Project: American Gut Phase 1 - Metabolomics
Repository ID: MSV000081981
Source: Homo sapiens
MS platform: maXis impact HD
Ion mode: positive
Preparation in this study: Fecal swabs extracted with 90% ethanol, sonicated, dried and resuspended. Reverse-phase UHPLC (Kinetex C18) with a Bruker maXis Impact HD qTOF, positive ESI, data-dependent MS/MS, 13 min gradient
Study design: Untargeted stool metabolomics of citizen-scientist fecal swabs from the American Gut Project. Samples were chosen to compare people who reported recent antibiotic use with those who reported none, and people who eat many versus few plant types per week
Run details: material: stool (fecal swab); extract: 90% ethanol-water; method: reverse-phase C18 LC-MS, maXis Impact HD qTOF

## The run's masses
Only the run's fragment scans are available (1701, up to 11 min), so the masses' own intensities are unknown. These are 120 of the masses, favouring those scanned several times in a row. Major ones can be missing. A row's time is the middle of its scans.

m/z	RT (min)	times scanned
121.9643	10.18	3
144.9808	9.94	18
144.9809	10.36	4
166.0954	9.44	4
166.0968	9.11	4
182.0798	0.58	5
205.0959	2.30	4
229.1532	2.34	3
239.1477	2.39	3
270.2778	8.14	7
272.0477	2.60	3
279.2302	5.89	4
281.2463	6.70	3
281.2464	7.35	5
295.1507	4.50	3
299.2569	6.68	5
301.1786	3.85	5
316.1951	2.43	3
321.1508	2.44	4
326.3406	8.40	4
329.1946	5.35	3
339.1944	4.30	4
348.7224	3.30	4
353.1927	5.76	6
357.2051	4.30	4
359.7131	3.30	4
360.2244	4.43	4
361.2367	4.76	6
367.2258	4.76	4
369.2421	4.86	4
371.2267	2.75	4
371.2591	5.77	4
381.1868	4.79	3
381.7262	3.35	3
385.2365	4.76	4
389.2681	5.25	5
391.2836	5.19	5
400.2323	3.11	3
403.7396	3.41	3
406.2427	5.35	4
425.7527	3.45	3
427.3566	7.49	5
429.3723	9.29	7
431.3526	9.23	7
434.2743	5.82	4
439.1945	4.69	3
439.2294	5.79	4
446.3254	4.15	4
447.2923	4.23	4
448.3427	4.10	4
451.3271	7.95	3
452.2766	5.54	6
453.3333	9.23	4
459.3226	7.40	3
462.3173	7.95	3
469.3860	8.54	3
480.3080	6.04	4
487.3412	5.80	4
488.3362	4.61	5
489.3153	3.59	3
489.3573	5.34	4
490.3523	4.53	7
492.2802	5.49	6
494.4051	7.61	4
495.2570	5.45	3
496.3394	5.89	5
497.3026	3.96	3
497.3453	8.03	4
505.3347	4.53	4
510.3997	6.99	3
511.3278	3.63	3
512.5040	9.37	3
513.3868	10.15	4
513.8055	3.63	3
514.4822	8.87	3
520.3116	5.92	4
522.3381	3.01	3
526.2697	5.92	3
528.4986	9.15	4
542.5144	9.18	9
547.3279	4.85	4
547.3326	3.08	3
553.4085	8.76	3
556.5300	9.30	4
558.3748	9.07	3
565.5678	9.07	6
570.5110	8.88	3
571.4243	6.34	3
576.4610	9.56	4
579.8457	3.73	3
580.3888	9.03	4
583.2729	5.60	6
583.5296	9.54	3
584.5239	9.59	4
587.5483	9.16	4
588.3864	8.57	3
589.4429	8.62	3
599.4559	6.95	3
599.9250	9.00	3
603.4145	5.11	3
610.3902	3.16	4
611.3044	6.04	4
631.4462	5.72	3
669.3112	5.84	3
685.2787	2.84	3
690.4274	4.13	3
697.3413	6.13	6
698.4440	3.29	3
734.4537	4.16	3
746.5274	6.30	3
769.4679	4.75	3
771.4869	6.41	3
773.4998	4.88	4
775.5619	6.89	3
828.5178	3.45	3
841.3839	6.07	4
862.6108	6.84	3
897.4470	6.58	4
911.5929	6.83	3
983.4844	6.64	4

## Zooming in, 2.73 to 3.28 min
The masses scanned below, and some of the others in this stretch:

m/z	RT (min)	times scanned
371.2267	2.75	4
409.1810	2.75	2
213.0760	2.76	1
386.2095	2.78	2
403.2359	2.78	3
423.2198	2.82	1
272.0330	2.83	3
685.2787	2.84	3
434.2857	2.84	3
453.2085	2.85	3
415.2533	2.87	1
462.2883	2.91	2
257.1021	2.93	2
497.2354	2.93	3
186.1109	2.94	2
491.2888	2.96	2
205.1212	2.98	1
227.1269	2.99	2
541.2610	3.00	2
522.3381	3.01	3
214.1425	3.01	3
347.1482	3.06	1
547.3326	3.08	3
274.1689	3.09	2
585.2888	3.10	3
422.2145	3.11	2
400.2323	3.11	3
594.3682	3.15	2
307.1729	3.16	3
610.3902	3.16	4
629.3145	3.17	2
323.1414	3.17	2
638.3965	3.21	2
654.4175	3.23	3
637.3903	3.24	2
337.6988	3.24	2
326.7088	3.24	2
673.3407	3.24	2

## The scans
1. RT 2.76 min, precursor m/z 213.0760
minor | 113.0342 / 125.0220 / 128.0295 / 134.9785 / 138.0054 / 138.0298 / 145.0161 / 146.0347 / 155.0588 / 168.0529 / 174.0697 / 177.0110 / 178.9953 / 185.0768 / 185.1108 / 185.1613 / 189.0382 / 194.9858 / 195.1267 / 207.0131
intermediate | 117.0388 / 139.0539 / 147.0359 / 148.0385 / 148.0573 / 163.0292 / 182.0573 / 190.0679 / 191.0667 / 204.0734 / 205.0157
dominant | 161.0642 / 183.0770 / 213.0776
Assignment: Mass differences fit CH3NO to 168.0529. Formula: undetermined. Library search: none.

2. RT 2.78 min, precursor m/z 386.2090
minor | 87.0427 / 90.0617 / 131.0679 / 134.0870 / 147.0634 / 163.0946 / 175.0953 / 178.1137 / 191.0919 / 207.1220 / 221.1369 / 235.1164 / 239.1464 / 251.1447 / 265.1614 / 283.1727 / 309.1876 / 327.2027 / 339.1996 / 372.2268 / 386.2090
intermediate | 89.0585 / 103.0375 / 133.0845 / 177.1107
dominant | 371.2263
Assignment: Likely magnesium adduct ion: MgC13H34N2O9+. A better scan would help confirm this. Confidence 0.72.

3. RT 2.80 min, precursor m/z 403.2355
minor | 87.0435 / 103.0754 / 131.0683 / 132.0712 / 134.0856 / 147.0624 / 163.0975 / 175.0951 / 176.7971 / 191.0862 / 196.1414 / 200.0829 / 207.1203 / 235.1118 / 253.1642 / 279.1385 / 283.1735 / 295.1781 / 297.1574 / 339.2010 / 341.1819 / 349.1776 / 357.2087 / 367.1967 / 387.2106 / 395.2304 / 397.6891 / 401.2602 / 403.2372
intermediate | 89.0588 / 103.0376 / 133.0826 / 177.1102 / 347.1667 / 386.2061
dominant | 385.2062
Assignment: Likely magnesium adduct ion: MgC14H36N4O6Na+. Confidence 0.73.

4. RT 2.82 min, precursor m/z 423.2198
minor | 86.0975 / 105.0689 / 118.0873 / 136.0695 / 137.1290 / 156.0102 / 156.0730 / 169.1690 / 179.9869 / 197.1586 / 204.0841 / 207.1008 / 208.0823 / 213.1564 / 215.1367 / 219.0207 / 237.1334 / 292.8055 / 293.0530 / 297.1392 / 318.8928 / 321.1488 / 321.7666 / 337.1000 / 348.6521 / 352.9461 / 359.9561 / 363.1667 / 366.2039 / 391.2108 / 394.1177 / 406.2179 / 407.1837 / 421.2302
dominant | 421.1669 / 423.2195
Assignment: Small ions: 169.1690 C10H21N2+, 105.0689 C8H9+. Formula: undetermined. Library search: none.

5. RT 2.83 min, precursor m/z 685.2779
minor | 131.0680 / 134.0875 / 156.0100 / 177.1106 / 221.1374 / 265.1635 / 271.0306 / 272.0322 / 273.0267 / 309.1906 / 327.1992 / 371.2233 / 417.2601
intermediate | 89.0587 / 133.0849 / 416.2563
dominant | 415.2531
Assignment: Small ions: 133.0849 C6H13O3+, 89.0587 C4H9O2+. Formula: undetermined. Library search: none.

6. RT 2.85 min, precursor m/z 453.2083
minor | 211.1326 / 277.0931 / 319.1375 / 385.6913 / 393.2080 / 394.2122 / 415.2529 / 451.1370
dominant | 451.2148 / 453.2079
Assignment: Best ion formula, uncertain: C18H38KO10+. Another ion of the same compound would help confirm this.

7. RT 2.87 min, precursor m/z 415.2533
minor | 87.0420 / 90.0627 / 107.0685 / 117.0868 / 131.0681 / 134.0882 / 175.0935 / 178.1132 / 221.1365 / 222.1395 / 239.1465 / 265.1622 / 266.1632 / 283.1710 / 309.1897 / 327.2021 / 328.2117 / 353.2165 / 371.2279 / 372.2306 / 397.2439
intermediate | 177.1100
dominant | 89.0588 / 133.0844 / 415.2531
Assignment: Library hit: Nonaethylene glycol; C18H38O10; [M+H]+; O(CCOCCOCCO)CCOCCOCCOCCOCCOCCO. Belongs to Organic oxygen compounds / Organooxygen compounds.
Fragment ions:
- 89.0588 C4H9O2+
- 107.0685 C4H11O3+
- 131.0681 C6H11O3+
- 133.0844 C6H13O3+
- 177.1100 C8H17O4+
- 221.1365 C10H21O5+
- 239.1465 C10H23O6+
- 265.1622 C12H25O6+
- 283.1710 C12H27O7+
- 309.1897 C14H29O7+
- 415.2531 C18H39O10+ (precursor)

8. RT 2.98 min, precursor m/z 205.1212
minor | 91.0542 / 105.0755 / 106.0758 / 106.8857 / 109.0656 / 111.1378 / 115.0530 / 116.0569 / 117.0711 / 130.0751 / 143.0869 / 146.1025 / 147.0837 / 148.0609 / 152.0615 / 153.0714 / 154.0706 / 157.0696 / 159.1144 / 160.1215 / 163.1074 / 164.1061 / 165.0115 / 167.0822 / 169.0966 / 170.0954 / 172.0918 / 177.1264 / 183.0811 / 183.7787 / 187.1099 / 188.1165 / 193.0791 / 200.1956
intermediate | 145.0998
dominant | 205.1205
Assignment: Best ion formula, uncertain: C13H17O2+. Confidence 0.82.
Fragment ions:
- 91.0542 C7H7+
- 115.0530 C9H7+
- 145.0998 C11H13+
- 177.1264 C12H17O+
- 187.1099 C13H15O+
- 205.1205 C13H17O2+ (precursor)

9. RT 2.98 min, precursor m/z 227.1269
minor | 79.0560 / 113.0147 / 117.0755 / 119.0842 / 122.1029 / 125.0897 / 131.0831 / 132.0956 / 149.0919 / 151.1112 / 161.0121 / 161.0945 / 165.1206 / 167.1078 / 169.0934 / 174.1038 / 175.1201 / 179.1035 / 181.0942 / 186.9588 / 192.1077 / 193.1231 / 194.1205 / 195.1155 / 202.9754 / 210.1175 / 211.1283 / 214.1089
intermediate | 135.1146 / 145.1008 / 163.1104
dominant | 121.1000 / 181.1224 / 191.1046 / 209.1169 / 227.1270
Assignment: Likely formula C12H18O4 ([M+H]+, ion C12H19O4+). A better scan would help confirm this. Confidence 0.73.
Fragment ions:
- 121.1000 C9H13+
- 135.1146 C10H15+
- 145.1008 C11H13+
- 151.1112 C10H15O+
- 161.0945 C11H13O+
- 163.1104 C11H15O+
- 191.1046 C12H15O2+
- 227.1270 C12H19O4+ (precursor)

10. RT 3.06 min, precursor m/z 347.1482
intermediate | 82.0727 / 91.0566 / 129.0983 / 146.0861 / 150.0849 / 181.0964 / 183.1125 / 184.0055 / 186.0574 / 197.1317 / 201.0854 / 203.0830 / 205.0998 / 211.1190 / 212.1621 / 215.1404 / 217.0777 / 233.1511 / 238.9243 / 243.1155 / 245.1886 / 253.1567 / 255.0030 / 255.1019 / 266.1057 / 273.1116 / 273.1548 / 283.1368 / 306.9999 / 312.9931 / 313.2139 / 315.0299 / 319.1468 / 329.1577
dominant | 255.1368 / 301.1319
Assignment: Likely formula C19H22O6 ([M+H]+, ion C19H23O6+).

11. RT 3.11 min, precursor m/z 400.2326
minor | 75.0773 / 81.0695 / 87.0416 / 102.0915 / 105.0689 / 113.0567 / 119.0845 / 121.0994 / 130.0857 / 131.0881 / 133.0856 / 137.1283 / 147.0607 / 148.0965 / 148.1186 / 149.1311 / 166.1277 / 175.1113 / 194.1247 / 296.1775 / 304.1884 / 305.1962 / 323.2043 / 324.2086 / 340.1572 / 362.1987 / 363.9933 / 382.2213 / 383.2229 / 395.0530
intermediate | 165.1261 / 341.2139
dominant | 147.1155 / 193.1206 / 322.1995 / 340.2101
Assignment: Best ion formula, uncertain: C20H34NO7+. Confidence 0.74.
Fragment ions:
- 119.0845 C9H11+
- 121.0994 C9H13+
- 130.0857 C6H12NO2+
- 147.1155 C11H15+
- 165.1261 C11H17O+
- 193.1206 C12H17O2+
- 304.1884 C18H26NO3+
- 322.1995 C18H28NO4+
- 340.2101 C18H30NO5+
- 382.2213 C20H32NO6+

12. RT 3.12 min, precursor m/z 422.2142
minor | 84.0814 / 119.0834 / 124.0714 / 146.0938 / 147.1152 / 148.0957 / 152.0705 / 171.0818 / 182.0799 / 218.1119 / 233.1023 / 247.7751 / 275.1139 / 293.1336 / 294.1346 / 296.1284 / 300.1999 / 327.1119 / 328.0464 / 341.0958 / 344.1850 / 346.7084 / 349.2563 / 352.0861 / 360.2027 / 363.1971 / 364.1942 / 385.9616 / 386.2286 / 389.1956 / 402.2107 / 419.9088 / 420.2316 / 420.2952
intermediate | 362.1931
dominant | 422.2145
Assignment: Small ions: 148.0957 C6H14NO3+, 147.1152 C11H15+. Formula: undetermined. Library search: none.

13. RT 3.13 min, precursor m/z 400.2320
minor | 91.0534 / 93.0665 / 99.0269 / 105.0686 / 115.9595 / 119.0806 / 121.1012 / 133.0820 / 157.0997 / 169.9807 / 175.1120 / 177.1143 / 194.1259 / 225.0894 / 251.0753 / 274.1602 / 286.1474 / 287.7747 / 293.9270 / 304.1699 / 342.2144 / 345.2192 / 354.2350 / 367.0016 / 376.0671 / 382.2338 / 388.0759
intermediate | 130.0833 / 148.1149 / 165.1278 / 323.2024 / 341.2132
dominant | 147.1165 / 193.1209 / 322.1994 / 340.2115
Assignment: Best ion formula, uncertain: C20H34NO7+. A better scan would help confirm this.

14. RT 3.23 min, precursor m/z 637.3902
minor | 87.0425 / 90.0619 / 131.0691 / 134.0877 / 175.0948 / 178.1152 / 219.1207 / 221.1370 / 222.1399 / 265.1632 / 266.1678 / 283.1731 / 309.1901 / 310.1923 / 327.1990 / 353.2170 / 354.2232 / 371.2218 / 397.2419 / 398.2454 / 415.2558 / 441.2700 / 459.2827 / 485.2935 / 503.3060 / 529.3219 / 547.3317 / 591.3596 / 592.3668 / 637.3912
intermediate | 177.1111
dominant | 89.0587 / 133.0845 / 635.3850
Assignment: [M+H]+ of C28H58O15; best candidate, uncertain: HO-PEG14-OH, OCCOCCOCCOCCOCCOCCOCCOCCOCCOCCOCCOCCOCCOCCO. Confidence 0.55. Likely class: Organooxygen compounds. What was isolated is the M+2 isotope of that ion.

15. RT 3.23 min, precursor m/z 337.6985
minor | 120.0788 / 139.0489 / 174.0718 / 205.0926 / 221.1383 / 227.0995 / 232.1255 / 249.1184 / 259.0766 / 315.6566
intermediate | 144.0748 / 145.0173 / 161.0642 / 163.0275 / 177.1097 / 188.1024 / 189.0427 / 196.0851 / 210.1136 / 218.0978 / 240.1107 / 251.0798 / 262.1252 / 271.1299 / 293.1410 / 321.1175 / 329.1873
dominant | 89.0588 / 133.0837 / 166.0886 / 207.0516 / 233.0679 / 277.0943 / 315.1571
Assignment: Small ions: 89.0588 C4H9O2+. Formula: undetermined. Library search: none.

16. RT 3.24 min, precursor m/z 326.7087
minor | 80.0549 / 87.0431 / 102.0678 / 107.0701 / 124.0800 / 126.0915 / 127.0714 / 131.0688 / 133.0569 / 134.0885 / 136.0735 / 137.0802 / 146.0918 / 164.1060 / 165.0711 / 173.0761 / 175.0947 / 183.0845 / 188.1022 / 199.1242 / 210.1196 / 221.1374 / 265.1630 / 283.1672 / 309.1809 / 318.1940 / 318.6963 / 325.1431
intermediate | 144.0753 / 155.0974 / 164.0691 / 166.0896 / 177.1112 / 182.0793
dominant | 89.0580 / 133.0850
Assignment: Small ions: 89.0580 C4H9O2+, 87.0431 C4H7O2+. Formula: undetermined. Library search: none.

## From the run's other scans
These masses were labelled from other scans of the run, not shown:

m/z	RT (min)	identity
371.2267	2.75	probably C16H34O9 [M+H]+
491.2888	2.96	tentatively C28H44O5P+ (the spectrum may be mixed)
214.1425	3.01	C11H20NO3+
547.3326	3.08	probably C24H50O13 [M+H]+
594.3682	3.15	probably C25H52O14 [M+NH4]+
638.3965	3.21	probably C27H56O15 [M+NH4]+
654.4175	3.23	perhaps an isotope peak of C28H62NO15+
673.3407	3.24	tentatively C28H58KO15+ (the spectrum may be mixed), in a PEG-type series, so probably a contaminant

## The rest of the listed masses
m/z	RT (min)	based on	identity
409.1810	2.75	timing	probably [M+K]+ of the molecule that gives 371.2267 (C16H34O9)
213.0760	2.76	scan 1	unknown
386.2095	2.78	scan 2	probably a magnesium adduct ion
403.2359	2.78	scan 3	probably a magnesium adduct ion
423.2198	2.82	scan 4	unknown
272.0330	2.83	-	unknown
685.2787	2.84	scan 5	unknown
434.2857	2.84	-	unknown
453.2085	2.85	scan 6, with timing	probably [M+K]+ of the molecule that gives 415.2533 (putatively Nonaethylene glycol), usually a lab contaminant
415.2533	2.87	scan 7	putatively Nonaethylene glycol, C18H38O10 [M+H]+, usually a lab contaminant
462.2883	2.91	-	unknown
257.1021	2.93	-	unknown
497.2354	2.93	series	probably a PEG-type polymer or detergent, in a series 44.026 Da apart in neutral mass
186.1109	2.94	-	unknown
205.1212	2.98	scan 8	tentatively C13H17O2+
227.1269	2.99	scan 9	probably C12H18O4 [M+H]+
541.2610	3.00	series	probably a PEG-type polymer or detergent, in a series 44.026 Da apart in neutral mass
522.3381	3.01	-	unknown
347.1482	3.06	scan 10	probably C19H22O6 [M+H]+
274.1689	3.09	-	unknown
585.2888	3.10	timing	probably [M+K]+ of the molecule that gives 547.3326 (C24H50O13)
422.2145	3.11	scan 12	unknown
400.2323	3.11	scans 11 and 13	tentatively C20H34NO7+
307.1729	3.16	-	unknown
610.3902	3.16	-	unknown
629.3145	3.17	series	probably a PEG-type polymer or detergent, in a series 44.026 Da apart in neutral mass
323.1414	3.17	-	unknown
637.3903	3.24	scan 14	perhaps an isotope peak of C28H59O15+
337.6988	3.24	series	probably a PEG-type polymer or detergent, in a series 44.026 Da apart in neutral mass
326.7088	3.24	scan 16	unknown

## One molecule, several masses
- At 2.75 min, 2 masses probably come from one molecule, C16H34O9: 371.2267 [M+H]+ and 409.1810 [M+K]+.
- At 2.87 min, 2 masses probably come from one molecule, putatively Nonaethylene glycol (C18H38O10), usually a lab contaminant: 415.2533 [M+H]+ and 453.2085 [M+K]+.
- At 3.08 min, 2 masses probably come from one molecule, C24H50O13: 547.3326 [M+H]+ and 585.2888 [M+K]+.